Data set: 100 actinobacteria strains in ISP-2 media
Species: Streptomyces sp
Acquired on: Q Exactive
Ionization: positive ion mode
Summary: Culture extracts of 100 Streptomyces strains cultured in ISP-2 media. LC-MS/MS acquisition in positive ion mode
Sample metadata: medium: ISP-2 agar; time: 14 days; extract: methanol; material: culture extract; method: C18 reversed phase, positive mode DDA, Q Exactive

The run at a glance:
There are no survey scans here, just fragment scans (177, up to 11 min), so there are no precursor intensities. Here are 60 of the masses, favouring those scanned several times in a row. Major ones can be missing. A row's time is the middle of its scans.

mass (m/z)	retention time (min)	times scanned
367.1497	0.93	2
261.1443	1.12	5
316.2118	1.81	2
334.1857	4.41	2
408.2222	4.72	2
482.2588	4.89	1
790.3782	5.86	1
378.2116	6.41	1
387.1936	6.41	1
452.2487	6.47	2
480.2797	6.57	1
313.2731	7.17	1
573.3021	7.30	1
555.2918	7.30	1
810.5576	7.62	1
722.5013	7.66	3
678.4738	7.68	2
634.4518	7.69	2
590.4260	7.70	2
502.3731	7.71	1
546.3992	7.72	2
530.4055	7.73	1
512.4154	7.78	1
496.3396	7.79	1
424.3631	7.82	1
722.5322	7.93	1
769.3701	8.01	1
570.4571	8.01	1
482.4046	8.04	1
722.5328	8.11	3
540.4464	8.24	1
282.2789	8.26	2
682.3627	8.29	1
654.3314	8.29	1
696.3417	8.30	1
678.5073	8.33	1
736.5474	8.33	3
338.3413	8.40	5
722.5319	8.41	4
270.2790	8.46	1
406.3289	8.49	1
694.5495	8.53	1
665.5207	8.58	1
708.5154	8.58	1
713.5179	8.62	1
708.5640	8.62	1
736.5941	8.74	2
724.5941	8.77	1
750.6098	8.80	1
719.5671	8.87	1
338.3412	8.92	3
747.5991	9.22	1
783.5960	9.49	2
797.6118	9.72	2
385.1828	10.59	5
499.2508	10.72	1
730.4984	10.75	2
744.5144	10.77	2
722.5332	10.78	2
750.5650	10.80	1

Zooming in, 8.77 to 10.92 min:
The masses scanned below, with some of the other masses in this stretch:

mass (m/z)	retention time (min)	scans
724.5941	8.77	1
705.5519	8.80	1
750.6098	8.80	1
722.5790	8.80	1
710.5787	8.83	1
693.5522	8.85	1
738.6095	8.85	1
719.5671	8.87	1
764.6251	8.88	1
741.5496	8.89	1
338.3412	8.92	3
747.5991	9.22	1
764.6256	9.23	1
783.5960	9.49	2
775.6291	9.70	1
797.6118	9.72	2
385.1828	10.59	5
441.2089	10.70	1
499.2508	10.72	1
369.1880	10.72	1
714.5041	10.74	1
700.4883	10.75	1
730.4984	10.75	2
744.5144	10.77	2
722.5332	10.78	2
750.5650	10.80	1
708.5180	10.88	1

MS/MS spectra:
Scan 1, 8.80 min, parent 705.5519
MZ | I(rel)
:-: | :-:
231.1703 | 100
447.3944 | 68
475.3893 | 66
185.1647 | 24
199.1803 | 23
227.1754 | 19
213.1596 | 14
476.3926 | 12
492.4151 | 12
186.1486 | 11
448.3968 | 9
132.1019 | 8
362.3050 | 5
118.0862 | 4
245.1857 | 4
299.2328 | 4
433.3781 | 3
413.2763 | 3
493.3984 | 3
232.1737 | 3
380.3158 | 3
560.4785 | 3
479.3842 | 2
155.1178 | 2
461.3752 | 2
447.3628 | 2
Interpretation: C40H73N4O6+; most likely C40H72N4O6 as [M+H]+. No structure assigned. (p = 0.86).
Assigned peaks: m/z 118.0862 C5H12NO2+; m/z 132.1019 C6H14NO2+; m/z 185.1647 C10H21N2O+; m/z 186.1486 C10H20NO2+; m/z 199.1803 C11H23N2O+; m/z 213.1596 C11H21N2O2+; m/z 227.1754 C12H23N2O2+; m/z 231.1703 C11H23N2O3+; m/z 362.3050 C23H40NO2+; m/z 447.3944 C28H51N2O2+; m/z 475.3893 C29H51N2O3+; m/z 492.4151 C29H54N3O3+

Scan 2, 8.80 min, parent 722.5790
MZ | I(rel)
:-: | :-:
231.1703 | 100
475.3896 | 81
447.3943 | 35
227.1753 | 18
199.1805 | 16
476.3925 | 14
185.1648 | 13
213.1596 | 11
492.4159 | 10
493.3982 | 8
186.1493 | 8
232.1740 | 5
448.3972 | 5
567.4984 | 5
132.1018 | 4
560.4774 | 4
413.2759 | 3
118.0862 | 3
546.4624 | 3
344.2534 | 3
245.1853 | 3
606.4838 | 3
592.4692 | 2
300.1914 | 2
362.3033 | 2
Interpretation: Comes out with scan 1, and the two masses fit one molecule, C40H72N4O6, as [M+H]+ there and [M+NH4]+ here. The ion is then C40H76N5O6+.
Assigned peaks: m/z 132.1018 C6H14NO2+; m/z 185.1648 C10H21N2O+; m/z 186.1493 C10H20NO2+; m/z 199.1805 C11H23N2O+; m/z 213.1596 C11H21N2O2+; m/z 227.1753 C12H23N2O2+; m/z 231.1703 C11H23N2O3+; m/z 447.3943 C28H51N2O2+; m/z 475.3896 C29H51N2O3+; m/z 492.4159 C29H54N3O3+; m/z 567.4984 C35H67O5+

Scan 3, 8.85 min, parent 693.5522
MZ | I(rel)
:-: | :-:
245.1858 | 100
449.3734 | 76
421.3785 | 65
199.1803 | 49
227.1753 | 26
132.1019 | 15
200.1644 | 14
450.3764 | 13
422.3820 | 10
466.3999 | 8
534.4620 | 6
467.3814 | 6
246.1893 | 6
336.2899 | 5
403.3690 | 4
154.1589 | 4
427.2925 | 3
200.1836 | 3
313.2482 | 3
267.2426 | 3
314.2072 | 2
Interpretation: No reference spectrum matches. Formula candidates: C39H73N4O6+, score 0.09.

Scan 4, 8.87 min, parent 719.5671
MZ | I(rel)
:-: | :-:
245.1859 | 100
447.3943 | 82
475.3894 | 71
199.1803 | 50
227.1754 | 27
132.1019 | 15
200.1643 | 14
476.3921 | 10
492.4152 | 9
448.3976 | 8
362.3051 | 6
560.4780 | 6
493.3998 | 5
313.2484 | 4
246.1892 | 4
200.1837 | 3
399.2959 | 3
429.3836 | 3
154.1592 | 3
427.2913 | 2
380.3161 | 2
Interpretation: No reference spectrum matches. Formula candidates: C39H80N2O7P+, score 0.15.

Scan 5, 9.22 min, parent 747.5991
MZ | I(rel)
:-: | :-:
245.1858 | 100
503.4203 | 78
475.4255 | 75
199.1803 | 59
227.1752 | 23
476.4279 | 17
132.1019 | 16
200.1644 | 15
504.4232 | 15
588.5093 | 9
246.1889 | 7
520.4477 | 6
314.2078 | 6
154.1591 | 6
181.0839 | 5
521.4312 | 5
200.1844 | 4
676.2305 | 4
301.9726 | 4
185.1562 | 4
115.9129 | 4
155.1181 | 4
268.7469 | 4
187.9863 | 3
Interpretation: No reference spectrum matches. Formula candidates: C43H79N4O6+, score 0.10. Low-mass fragments fit 154.1591 C10H20N+.

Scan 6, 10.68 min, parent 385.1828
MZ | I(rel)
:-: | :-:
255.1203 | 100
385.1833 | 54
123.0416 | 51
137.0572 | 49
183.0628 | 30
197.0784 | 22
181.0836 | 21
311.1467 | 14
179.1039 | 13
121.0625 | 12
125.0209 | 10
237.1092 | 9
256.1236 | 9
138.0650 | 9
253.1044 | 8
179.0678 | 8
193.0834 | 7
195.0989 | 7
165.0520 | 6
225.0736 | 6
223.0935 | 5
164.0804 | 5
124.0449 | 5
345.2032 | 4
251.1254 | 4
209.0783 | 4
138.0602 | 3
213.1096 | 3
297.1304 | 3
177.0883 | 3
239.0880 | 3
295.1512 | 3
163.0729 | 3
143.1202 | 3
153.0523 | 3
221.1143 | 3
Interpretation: Best ion formula, uncertain: C17H30NaO8+. (p = 0.60).
Assigned peaks: m/z 121.0625 C6H10NaO+; m/z 125.0209 C4H6NaO3+; m/z 137.0572 C6H10NaO2+; m/z 165.0520 C7H10NaO3+; m/z 179.0678 C8H12NaO3+; m/z 179.1039 C9H16NaO2+; m/z 181.0836 C8H14NaO3+; m/z 183.0628 C7H12NaO4+; m/z 193.0834 C9H14NaO3+; m/z 195.0989 C9H16NaO3+; m/z 197.0784 C8H14NaO4+; m/z 223.0935 C10H16NaO4+; m/z 225.0736 C9H14NaO5+; m/z 237.1092 C11H18NaO4+; m/z 253.1044 C11H18NaO5+; m/z 255.1203 C11H20NaO5+; m/z 311.1467 C14H24NaO6+ loss of C3H6O2; m/z 385.1833 C17H30NaO8+ (precursor)

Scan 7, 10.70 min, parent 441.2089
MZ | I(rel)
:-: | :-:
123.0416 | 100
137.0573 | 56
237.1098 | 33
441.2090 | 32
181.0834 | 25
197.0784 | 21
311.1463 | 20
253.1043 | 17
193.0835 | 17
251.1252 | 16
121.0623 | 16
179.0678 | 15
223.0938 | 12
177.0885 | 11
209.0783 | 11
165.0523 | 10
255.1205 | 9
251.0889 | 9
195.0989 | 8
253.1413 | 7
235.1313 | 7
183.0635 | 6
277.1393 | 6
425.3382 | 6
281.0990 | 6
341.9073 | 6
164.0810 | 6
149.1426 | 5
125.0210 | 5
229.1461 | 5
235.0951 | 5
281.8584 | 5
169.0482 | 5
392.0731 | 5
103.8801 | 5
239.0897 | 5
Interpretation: C20H34NaO9+; most likely C20H34O9 as [M+Na]+. No structure assigned. (p = 0.84).
Assigned peaks: m/z 121.0623 C6H10NaO+; m/z 125.0210 C4H6NaO3+; m/z 137.0573 C6H10NaO2+; m/z 165.0523 C7H10NaO3+; m/z 177.0885 C9H14NaO2+; m/z 179.0678 C8H12NaO3+; m/z 181.0834 C8H14NaO3+; m/z 183.0635 C7H12NaO4+; m/z 193.0835 C9H14NaO3+; m/z 195.0989 C9H16NaO3+; m/z 197.0784 C8H14NaO4+; m/z 209.0783 C9H14NaO4+; m/z 223.0938 C10H16NaO4+; m/z 235.0951 C11H16NaO4+; m/z 235.1313 C12H20NaO3+; m/z 237.1098 C11H18NaO4+; m/z 239.0897 C10H16NaO5+; m/z 251.0889 C11H16NaO5+; m/z 251.1252 C12H20NaO4+; m/z 253.1043 C11H18NaO5+; m/z 253.1413 C12H22NaO4+; m/z 255.1205 C11H20NaO5+; m/z 281.0990 C12H18NaO6+; m/z 311.1463 C14H24NaO6+; m/z 441.2090 C20H34NaO9+ (precursor)

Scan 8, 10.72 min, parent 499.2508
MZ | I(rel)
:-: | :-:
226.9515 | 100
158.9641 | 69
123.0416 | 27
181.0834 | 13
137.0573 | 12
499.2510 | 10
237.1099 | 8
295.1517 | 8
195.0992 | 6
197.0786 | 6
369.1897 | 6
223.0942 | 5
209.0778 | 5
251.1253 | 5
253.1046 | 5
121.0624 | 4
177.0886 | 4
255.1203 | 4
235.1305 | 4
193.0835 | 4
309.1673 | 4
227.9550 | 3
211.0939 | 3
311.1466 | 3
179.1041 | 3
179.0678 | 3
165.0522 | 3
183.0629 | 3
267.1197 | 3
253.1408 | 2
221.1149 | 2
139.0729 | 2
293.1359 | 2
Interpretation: Best ion formula, uncertain: C23H40NaO10+. Much of the strong signal is not assigned to this ion.

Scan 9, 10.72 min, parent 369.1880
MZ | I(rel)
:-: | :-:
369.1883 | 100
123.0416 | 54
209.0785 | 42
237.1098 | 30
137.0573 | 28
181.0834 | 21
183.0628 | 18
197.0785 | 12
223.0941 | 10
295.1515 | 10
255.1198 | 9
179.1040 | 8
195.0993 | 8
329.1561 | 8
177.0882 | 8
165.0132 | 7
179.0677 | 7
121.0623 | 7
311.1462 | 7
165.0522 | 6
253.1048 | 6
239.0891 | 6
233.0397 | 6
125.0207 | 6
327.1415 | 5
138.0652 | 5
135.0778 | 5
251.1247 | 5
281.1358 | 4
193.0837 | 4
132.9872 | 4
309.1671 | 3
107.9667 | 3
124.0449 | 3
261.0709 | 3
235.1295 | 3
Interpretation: C17H30NaO7+; most likely C17H30O7 as [M+Na]+. No structure assigned. (p = 0.82).
Assigned peaks: m/z 121.0623 C6H10NaO+; m/z 125.0207 C4H6NaO3+; m/z 135.0778 C7H12NaO+; m/z 137.0573 C6H10NaO2+; m/z 165.0522 C7H10NaO3+; m/z 177.0882 C9H14NaO2+; m/z 179.0677 C8H12NaO3+; m/z 179.1040 C9H16NaO2+; m/z 181.0834 C8H14NaO3+; m/z 183.0628 C7H12NaO4+; m/z 193.0837 C9H14NaO3+; m/z 195.0993 C9H16NaO3+; m/z 197.0785 C8H14NaO4+; m/z 209.0785 C9H14NaO4+; m/z 223.0941 C10H16NaO4+; m/z 235.1295 C12H20NaO3+; m/z 237.1098 C11H18NaO4+; m/z 239.0891 C10H16NaO5+; m/z 251.1247 C12H20NaO4+; m/z 253.1048 C11H18NaO5+; m/z 255.1198 C11H20NaO5+; m/z 281.1358 C13H22NaO5+ loss of C4H8O2; m/z 295.1515 C14H24NaO5+ loss of C3H6O2; m/z 309.1671 C15H26NaO5+ loss of C2H4O2; m/z 311.1462 C14H24NaO6+ loss of C3H6O; m/z 327.1415 C14H24NaO7+ loss of C3H6; m/z 329.1561 C14H26NaO7+ loss of C3H4; m/z 369.1883 C17H30NaO7+ (precursor)

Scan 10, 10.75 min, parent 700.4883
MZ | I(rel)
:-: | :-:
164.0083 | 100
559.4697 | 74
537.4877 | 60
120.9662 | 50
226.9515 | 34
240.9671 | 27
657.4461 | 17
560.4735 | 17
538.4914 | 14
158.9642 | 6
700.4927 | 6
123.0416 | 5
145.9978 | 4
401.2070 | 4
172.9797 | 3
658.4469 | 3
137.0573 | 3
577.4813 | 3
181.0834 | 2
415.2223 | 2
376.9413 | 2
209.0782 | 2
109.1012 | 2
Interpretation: C36H72NNaO8P+; most likely C36H72NO8P as [M+Na]+. No structure assigned. (p = 0.97).
Assigned peaks: m/z 145.9978 C2H6NNaO3P+; m/z 164.0083 C2H8NNaO4P+; m/z 401.2070 C18H35NaO6P+; m/z 559.4697 C34H64NaO4+; m/z 657.4461 C34H67NaO8P+ loss of C2H5N; m/z 700.4927 C36H72NNaO8P+ (precursor)

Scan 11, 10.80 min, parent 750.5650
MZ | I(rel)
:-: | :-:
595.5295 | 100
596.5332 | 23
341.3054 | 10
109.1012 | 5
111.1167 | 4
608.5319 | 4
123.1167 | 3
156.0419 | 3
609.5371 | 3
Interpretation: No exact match. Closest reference: PC 30:0 ([M+H]+ 706.5381), shifted by +44.0262 (+C2H4O). Likely C40H80NO9P, observed as [M+H]+. Treat the relationship as a lead only.
Assigned peaks: m/z 109.1012 C8H13+; m/z 111.1167 C8H15+; m/z 123.1167 C9H15+; m/z 156.0419 C3H11NO4P+; m/z 595.5295 C37H71O5+

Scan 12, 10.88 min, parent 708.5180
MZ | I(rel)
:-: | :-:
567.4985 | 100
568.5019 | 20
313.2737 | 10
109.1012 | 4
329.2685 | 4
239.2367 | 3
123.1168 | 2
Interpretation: Composition C37H75NO9P+; not identified further. (p = 0.99). Likely class: Glycerophospholipids.
Assigned peaks: m/z 109.1012 C8H13+; m/z 313.2737 C19H37O3+; m/z 567.4985 C35H67O5+

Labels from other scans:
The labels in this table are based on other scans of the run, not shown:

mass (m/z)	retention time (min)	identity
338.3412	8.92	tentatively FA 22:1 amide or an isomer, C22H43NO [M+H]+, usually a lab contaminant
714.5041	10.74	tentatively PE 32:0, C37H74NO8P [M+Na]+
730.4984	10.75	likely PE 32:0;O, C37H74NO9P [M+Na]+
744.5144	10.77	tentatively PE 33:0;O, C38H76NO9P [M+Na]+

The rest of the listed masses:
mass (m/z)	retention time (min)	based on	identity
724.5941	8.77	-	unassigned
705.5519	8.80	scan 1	probably C40H72N4O6 [M+H]+
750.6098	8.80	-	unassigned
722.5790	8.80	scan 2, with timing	probably [M+NH4]+ of the molecule that gives 705.5519 (C40H72N4O6)
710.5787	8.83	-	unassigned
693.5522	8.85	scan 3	unassigned
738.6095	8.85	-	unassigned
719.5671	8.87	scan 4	unassigned
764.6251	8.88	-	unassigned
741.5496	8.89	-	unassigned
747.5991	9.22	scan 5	unassigned
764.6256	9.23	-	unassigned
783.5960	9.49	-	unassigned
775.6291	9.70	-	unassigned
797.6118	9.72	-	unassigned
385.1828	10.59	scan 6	tentatively C17H30NaO8+
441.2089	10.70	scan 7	probably C20H34O9 [M+Na]+
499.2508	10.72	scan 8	tentatively C23H40NaO10+ (the spectrum may be mixed)
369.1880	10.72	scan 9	probably C17H30O7 [M+Na]+
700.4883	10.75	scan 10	probably C36H72NO8P [M+Na]+
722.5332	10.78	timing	probably [M+H]+ of the molecule that gives 744.5144 (tentatively PE 33:0;O)
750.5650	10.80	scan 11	probably C40H80NO9P [M+H]+
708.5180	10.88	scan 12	C37H75NO9P+

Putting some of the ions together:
- At 8.80 min, 2 masses probably come from one molecule, C40H72N4O6: 705.5519 [M+H]+ and 722.5790 [M+NH4]+.
- At 10.77 min, 2 masses probably come from one molecule, tentatively PE 33:0;O (C38H76NO9P): 744.5144 [M+Na]+ and 722.5332 [M+H]+.